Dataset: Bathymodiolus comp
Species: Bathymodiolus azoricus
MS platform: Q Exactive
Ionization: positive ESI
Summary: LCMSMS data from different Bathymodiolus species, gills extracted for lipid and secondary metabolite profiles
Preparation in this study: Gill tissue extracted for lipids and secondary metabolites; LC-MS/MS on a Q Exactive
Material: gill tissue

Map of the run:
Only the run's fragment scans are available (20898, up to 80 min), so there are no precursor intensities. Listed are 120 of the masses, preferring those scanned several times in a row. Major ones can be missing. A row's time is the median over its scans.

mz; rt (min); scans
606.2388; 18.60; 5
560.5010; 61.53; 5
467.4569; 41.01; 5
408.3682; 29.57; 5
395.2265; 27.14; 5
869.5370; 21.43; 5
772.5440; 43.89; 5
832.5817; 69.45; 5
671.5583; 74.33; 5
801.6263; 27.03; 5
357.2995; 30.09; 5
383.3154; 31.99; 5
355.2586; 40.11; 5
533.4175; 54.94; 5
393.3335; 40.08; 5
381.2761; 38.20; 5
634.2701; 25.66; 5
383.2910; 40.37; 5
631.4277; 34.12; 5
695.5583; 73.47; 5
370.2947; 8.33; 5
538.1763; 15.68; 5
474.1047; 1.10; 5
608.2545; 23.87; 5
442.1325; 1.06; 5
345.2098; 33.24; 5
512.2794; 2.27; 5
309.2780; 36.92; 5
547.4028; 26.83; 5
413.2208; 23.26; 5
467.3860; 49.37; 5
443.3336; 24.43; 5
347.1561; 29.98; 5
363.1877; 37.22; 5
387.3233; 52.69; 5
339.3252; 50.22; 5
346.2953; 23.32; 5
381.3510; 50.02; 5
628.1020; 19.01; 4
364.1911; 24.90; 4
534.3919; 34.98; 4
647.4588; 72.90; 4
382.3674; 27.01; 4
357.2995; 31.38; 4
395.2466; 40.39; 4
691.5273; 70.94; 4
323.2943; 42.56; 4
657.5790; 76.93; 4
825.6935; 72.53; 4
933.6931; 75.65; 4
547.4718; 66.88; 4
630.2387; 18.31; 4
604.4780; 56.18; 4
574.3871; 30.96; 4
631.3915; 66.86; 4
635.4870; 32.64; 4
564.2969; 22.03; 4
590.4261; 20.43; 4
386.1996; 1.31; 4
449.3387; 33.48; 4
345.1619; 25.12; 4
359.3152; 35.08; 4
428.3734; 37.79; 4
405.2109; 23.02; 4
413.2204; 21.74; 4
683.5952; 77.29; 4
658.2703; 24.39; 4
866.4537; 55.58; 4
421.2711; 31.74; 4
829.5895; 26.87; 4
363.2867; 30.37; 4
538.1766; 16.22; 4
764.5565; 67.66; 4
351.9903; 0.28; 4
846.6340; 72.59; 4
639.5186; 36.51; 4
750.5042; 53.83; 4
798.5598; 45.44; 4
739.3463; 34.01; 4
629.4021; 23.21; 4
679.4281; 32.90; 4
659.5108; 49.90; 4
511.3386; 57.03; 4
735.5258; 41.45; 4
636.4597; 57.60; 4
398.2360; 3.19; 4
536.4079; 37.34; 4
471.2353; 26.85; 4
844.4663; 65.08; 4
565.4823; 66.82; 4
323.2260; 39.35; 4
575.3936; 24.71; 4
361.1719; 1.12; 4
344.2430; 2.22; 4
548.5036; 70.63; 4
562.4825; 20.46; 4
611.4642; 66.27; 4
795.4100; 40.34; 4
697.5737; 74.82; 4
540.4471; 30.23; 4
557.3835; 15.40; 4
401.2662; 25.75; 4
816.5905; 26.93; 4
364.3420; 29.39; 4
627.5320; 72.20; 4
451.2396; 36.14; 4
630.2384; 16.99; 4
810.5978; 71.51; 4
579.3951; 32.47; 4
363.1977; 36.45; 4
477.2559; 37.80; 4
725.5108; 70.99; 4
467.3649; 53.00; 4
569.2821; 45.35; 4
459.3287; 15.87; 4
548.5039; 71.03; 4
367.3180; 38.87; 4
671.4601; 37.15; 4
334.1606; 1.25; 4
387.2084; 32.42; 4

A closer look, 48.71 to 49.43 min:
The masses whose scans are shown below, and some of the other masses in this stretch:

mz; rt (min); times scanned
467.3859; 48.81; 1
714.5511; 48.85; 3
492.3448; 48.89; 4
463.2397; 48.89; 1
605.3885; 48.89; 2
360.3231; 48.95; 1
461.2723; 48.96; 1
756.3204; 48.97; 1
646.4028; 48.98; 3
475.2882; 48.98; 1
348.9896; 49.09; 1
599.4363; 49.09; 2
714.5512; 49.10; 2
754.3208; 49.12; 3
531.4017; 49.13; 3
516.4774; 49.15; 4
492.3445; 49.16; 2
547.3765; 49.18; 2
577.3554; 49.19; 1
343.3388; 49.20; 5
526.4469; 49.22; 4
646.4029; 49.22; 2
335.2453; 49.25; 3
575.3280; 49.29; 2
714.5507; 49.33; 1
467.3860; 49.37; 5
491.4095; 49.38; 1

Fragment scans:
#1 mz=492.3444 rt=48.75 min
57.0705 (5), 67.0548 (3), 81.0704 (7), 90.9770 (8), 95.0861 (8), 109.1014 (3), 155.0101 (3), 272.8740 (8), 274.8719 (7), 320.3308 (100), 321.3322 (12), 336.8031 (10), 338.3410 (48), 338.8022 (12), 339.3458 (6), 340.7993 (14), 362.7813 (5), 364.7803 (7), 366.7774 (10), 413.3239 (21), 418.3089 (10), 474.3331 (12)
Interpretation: Likely the lipid LPE O-20:2 (C25H50NO6P, [M+H]+).

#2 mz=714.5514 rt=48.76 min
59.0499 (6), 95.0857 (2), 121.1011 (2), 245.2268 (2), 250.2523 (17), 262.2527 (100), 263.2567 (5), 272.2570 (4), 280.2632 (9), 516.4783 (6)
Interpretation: Likely the lipid HexCer 34:2;O3 (C40H75NO9, [M+H]+). Estimated probability 0.73.
Peaks:
- 516.4783 C34H62NO2+
- 280.2632 C18H34NO+
- 262.2527 C18H32N+
- 59.0499 C3H7O+

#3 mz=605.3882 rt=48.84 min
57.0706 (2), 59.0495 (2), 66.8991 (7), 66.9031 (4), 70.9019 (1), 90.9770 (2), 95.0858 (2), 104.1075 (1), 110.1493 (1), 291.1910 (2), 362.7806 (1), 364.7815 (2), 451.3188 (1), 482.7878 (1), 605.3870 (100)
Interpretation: Fragments with one fitting formula: 104.1075 C5H14NO+, 95.0858 C7H11+, 59.0495 C3H7O+, 57.0706 C4H9+. Often a marker: 104.1075 (choline); isomers are possible. No formula scored well. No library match.

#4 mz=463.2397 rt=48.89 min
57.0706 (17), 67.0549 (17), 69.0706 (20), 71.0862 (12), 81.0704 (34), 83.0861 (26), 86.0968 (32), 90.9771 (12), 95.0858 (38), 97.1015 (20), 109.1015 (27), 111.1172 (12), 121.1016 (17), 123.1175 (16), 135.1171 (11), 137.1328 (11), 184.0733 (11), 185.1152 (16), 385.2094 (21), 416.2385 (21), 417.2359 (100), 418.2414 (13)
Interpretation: Mass differences fit CH2O2 to 417.2359. Fragments with one fitting formula: 137.1328 C10H17+, 135.1171 C10H15+, 123.1175 C9H15+, 121.1016 C9H13+, 111.1172 C8H15+, 109.1015 C8H13+, 97.1015 C7H13+, 95.0858 C7H11+, 86.0968 C5H12N+, 83.0861 C6H11+, 81.0704 C6H9+, 71.0862 C5H11+, 69.0706 C5H9+, 67.0549 C5H7+, 57.0706 C4H9+. Formula candidates: C19H35N4O9+ 0.42. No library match.

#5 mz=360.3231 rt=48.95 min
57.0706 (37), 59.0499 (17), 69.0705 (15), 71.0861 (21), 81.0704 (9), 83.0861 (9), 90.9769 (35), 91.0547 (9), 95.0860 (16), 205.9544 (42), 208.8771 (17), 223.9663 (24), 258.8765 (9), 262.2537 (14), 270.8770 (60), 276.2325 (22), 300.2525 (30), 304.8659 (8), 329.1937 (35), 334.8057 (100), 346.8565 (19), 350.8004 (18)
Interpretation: Ion formula C22H43NNaO+; adduct and structure open. This ion alone may not settle the call. Some main peaks are unassigned, so the spectrum may be mixed.

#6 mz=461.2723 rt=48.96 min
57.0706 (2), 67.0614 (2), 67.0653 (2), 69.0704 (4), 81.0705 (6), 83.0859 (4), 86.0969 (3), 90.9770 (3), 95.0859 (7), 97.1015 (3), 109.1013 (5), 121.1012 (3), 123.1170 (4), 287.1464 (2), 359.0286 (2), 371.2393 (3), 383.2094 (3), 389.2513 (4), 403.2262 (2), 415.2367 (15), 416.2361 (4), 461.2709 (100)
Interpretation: Fragments with one fitting formula: 123.1170 C9H15+, 121.1012 C9H13+, 109.1013 C8H13+, 97.1015 C7H13+, 95.0859 C7H11+, 86.0969 C5H12N+, 83.0859 C6H11+, 81.0705 C6H9+, 69.0704 C5H9+, 57.0706 C4H9+. Often a marker: 86.0969 (leucine or isoleucine immonium); isomers are possible. No formula scored well. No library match.

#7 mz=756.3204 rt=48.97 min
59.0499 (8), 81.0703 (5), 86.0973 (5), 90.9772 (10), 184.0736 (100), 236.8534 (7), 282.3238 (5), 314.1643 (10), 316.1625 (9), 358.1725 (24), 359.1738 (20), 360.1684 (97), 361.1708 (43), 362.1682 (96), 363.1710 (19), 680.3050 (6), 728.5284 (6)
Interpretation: Fragments with one fitting formula: 81.0703 C6H9+, 59.0499 C3H7O+. No formula scored well. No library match.

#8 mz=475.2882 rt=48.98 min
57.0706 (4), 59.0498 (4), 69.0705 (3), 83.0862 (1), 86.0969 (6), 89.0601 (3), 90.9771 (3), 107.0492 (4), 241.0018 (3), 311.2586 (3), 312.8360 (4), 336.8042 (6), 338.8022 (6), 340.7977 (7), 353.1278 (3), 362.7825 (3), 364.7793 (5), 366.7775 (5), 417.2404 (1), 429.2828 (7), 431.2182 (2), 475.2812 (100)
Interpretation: Mass differences fit CH2O2 to 429.2828. Fragments with one fitting formula: 107.0492 C7H7O+, 89.0601 C4H9O2+, 86.0969 C5H12N+, 83.0862 C6H11+, 69.0705 C5H9+, 59.0498 C3H7O+, 57.0706 C4H9+. Often a marker: 89.0601 (polyethylene glycol unit); isomers are possible. No formula scored well. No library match.

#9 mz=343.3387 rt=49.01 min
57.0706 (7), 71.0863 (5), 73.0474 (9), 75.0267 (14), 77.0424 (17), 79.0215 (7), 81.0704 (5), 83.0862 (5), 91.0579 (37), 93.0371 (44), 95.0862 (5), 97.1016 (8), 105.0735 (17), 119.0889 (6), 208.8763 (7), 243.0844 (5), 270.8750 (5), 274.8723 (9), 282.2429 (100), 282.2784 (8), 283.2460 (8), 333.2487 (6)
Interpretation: Fragments with one fitting formula: 97.1016 C7H13+, 83.0862 C6H11+, 81.0704 C6H9+, 71.0863 C5H11+, 57.0706 C4H9+. No formula scored well. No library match.

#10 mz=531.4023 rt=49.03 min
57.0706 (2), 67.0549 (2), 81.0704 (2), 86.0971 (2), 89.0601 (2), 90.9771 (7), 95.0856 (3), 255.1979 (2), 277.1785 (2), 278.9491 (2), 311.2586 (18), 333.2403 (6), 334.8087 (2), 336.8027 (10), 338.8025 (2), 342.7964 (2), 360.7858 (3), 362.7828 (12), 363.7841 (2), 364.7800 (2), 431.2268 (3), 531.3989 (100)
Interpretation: Fragments with one fitting formula: 95.0856 C7H11+, 89.0601 C4H9O2+, 86.0971 C5H12N+, 81.0704 C6H9+, 67.0549 C5H7+, 57.0706 C4H9+. No formula scored well. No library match.

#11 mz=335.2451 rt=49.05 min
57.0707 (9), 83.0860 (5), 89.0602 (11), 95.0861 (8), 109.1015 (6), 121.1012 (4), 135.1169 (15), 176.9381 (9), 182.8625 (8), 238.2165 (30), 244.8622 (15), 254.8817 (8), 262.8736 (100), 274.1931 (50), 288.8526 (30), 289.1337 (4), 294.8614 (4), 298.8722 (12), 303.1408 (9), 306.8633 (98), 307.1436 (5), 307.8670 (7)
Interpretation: Fragments with one fitting formula: 135.1169 C10H15+, 109.1015 C8H13+, 95.0861 C7H11+, 89.0602 C4H9O2+, 57.0707 C4H9+. No formula scored well. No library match.

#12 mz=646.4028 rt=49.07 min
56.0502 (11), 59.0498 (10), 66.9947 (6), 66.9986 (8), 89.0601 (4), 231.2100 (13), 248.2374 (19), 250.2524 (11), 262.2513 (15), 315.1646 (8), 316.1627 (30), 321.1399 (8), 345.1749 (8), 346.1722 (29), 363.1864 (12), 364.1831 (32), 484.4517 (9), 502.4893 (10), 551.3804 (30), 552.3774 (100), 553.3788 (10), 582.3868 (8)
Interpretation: Fragments with one fitting formula: 59.0498 C3H7O+, 56.0502 C3H6N+. No formula scored well. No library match.

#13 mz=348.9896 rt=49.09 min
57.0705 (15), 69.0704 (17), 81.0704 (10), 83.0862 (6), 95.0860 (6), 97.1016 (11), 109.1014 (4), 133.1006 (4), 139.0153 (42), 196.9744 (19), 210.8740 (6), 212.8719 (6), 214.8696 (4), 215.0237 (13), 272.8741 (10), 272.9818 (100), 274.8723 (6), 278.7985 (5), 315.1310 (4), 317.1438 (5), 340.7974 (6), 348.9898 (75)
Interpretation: [M+Na]+ of C9H18Cl3O4P; probably Tris(1-chloro-2-propyl)phosphate, CC(CCl)OP(=O)(OC(C)CCl)OC(C)CCl or a near isomer. Estimated probability 0.76. Likely class: Organic phosphoric acids and derivatives.
Peaks:
- 348.9898 C9H18Cl3NaO4P+ precursor
- 109.1014 C8H13+
- 97.1016 C7H13+
- 95.0860 C7H11+
- 83.0862 C6H11+
- 81.0704 C6H9+
- 69.0704 C5H9+
- 57.0705 C4H9+
Ranked candidates for C9H18Cl3O4P [M+Na]+:
- Tris(1-chloro-2-propyl)phosphate, CC(CCl)OP(=O)(OC(C)CCl)OC(C)CCl, p=29%
- Tris(3-chloropropyl) phosphate, O=P(OCCCCl)(OCCCCl)OCCCCl, p=5%
- bis(1-chloropropan-2-yl) 2-chloropropyl phosphate, CC(Cl)COP(=O)(OC(C)CCl)OC(C)CCl, p=4%
- Tris(2-chloropropyl) phosphate, CC(Cl)COP(=O)(OCC(C)Cl)OCC(C)Cl, p=3%
- none of these, p=59%

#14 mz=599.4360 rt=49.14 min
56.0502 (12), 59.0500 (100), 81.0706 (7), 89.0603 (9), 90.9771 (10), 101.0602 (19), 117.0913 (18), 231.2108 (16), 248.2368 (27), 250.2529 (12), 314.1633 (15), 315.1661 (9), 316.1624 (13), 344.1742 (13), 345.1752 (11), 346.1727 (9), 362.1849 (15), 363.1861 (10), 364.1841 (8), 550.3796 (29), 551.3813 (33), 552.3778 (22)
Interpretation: [M+H]+ of C30H62O11; probably PPG (10), CC(O)COC(C)COC(C)COC(C)COC(C)COC(C)COC(C)COC(C)COC(C)COC(C)CO or a near isomer. Estimated probability 0.72. Likely class: Organooxygen compounds.
Peaks:
- 551.3813 C28H55O10+
- 345.1752 C13H29O10+
- 315.1661 C12H27O9+
- 231.2108 C17H27+
- 117.0913 C6H13O2+
- 101.0602 C5H9O2+
- 89.0603 C4H9O2+
- 81.0706 C6H9+
- 59.0500 C3H7O+
Ranked candidates for C30H62O11 [M+H]+:
- PPG (10), CC(O)COC(C)COC(C)COC(C)COC(C)COC(C)COC(C)COC(C)COC(C)COC(C)CO, p=13%
- none of these, p=87%

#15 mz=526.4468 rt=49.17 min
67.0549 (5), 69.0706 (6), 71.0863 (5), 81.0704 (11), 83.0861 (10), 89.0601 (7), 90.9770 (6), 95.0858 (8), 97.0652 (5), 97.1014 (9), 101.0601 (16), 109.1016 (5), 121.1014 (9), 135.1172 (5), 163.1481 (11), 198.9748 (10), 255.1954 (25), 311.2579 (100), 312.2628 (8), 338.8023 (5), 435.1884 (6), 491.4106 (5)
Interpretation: Level 3: DG 12:1_16:1 | C31H56O5 | [M+NH4]+.
Peaks:
- 491.4106 C31H55O4+
- 311.2579 C19H35O3+
- 255.1954 C15H27O3+
- 163.1481 C12H19+
- 135.1172 C10H15+
- 121.1014 C9H13+
- 109.1016 C8H13+
- 101.0601 C5H9O2+
- 97.1014 C7H13+
- 97.0652 C6H9O+
- 95.0858 C7H11+
- 83.0861 C6H11+
- 81.0704 C6H9+
- 71.0863 C5H11+
- 69.0706 C5H9+
- 67.0549 C5H7+

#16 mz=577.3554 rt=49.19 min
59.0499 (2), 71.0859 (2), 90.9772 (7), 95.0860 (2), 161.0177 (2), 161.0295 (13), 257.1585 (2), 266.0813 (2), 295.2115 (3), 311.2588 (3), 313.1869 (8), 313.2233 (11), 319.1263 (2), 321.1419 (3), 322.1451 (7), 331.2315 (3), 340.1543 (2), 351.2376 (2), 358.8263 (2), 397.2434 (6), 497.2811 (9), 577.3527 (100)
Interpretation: Fragments with one fitting formula: 95.0860 C7H11+, 71.0859 C5H11+, 59.0499 C3H7O+. No formula scored well. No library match.

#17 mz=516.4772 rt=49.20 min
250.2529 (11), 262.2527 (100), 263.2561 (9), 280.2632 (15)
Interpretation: A weak lead: Cer 34:3;O2, C34H63NO3, [M+H-H2O]+. Estimated probability 0.58.
Peaks:
- 280.2632 C18H34NO+
- 262.2527 C18H32N+
- 250.2529 C17H32N+

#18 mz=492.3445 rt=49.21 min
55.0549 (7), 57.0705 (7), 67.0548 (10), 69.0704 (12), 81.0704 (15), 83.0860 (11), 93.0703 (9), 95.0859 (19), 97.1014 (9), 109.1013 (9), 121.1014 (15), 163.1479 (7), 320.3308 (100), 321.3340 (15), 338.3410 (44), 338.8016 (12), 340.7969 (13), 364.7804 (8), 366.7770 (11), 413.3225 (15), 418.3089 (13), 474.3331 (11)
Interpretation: Likely the lipid LPE O-20:2 (C25H50NO6P, [M+H]+). Estimated probability 0.83.
Peaks:
- 418.3089 C22H45NO4P+
- 320.3308 C22H42N+
- 163.1479 C12H19+
- 121.1014 C9H13+
- 109.1013 C8H13+
- 97.1014 C7H13+
- 95.0859 C7H11+
- 93.0703 C7H9+
- 83.0860 C6H11+
- 81.0704 C6H9+
- 69.0704 C5H9+
- 67.0548 C5H7+
- 57.0705 C4H9+
- 55.0549 C4H7+

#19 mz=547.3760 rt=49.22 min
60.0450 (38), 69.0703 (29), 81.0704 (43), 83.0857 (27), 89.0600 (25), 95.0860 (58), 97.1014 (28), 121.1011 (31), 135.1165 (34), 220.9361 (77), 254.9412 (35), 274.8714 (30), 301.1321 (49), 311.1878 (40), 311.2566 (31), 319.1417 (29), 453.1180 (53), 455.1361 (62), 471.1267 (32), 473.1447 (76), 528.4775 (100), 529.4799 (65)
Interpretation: Appears at about the same time as scan 15, and the two masses fit one molecule, C31H56O5, as [M+NH4]+ there and [M+K]+ here. The ion is then C31H56KO5+.

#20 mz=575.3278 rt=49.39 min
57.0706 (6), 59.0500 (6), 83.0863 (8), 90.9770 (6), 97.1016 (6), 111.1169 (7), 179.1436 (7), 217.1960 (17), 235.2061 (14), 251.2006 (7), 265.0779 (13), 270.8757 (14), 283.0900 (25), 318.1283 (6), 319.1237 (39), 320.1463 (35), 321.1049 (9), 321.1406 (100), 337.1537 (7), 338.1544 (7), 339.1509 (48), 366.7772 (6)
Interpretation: Fragments with one fitting formula: 111.1169 C8H15+, 97.1016 C7H13+, 83.0863 C6H11+, 59.0500 C3H7O+, 57.0706 C4H9+. No formula scored well. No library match.

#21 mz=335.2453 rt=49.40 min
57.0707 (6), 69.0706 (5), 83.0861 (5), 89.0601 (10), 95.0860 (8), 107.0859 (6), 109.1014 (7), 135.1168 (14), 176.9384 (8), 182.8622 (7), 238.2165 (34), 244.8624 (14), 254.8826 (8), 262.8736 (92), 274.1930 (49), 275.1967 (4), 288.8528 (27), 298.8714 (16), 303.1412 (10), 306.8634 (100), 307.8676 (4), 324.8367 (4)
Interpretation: Fragments with one fitting formula: 135.1168 C10H15+, 109.1014 C8H13+, 107.0859 C8H11+, 95.0860 C7H11+, 89.0601 C4H9O2+, 69.0706 C5H9+. No formula scored well. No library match.

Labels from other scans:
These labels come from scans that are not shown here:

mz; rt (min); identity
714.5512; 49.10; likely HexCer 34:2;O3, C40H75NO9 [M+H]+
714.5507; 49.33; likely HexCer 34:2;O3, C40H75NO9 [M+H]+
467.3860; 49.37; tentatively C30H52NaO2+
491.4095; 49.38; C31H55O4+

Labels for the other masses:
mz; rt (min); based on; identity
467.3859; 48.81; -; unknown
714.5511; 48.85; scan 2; likely HexCer 34:2;O3, C40H75NO9 [M+H]+
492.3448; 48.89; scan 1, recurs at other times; likely LPE O-20:2, C25H50NO6P [M+H]+ (perhaps background, or a peak's tail)
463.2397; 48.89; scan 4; unknown
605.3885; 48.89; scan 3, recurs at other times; unknown (perhaps background, or a peak's tail)
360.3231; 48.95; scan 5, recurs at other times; probably C22H43NNaO+ (the spectrum may be mixed) (perhaps background, or a peak's tail)
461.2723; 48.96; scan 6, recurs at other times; unknown (perhaps background, or a peak's tail)
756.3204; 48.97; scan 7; unknown
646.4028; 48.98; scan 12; unknown
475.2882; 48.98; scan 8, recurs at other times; unknown (perhaps background, or a peak's tail)
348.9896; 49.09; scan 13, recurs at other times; likely Tris(1-chloro-2-propyl)phosphate or an isomer, C9H18Cl3O4P [M+Na]+, usually a lab contaminant (perhaps background, or a peak's tail)
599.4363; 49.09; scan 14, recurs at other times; likely PPG (10) or an isomer, C30H62O11 [M+H]+, usually a lab contaminant (perhaps background, or a peak's tail)
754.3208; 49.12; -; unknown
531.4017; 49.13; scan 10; unknown
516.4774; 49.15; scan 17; tentatively Cer 34:3;O2, C34H63NO3 [M+H-H2O]+
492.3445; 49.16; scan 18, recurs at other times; likely LPE O-20:2, C25H50NO6P [M+H]+ (perhaps background, or a peak's tail)
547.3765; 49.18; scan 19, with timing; probably [M+K]+ of the molecule that gives 526.4469 (DG 12:1_16:1)
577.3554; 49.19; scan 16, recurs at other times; unknown (perhaps background, or a peak's tail)
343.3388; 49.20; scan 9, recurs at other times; unknown (perhaps background, or a peak's tail)
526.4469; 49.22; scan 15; DG 12:1_16:1, C31H56O5 [M+NH4]+
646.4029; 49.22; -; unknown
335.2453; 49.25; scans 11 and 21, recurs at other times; unknown (perhaps background, or a peak's tail)
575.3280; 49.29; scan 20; unknown

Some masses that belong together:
- At 49.22 min, 2 masses probably come from one molecule, DG 12:1_16:1 (C31H56O5): 526.4469 [M+NH4]+ and 547.3765 [M+K]+.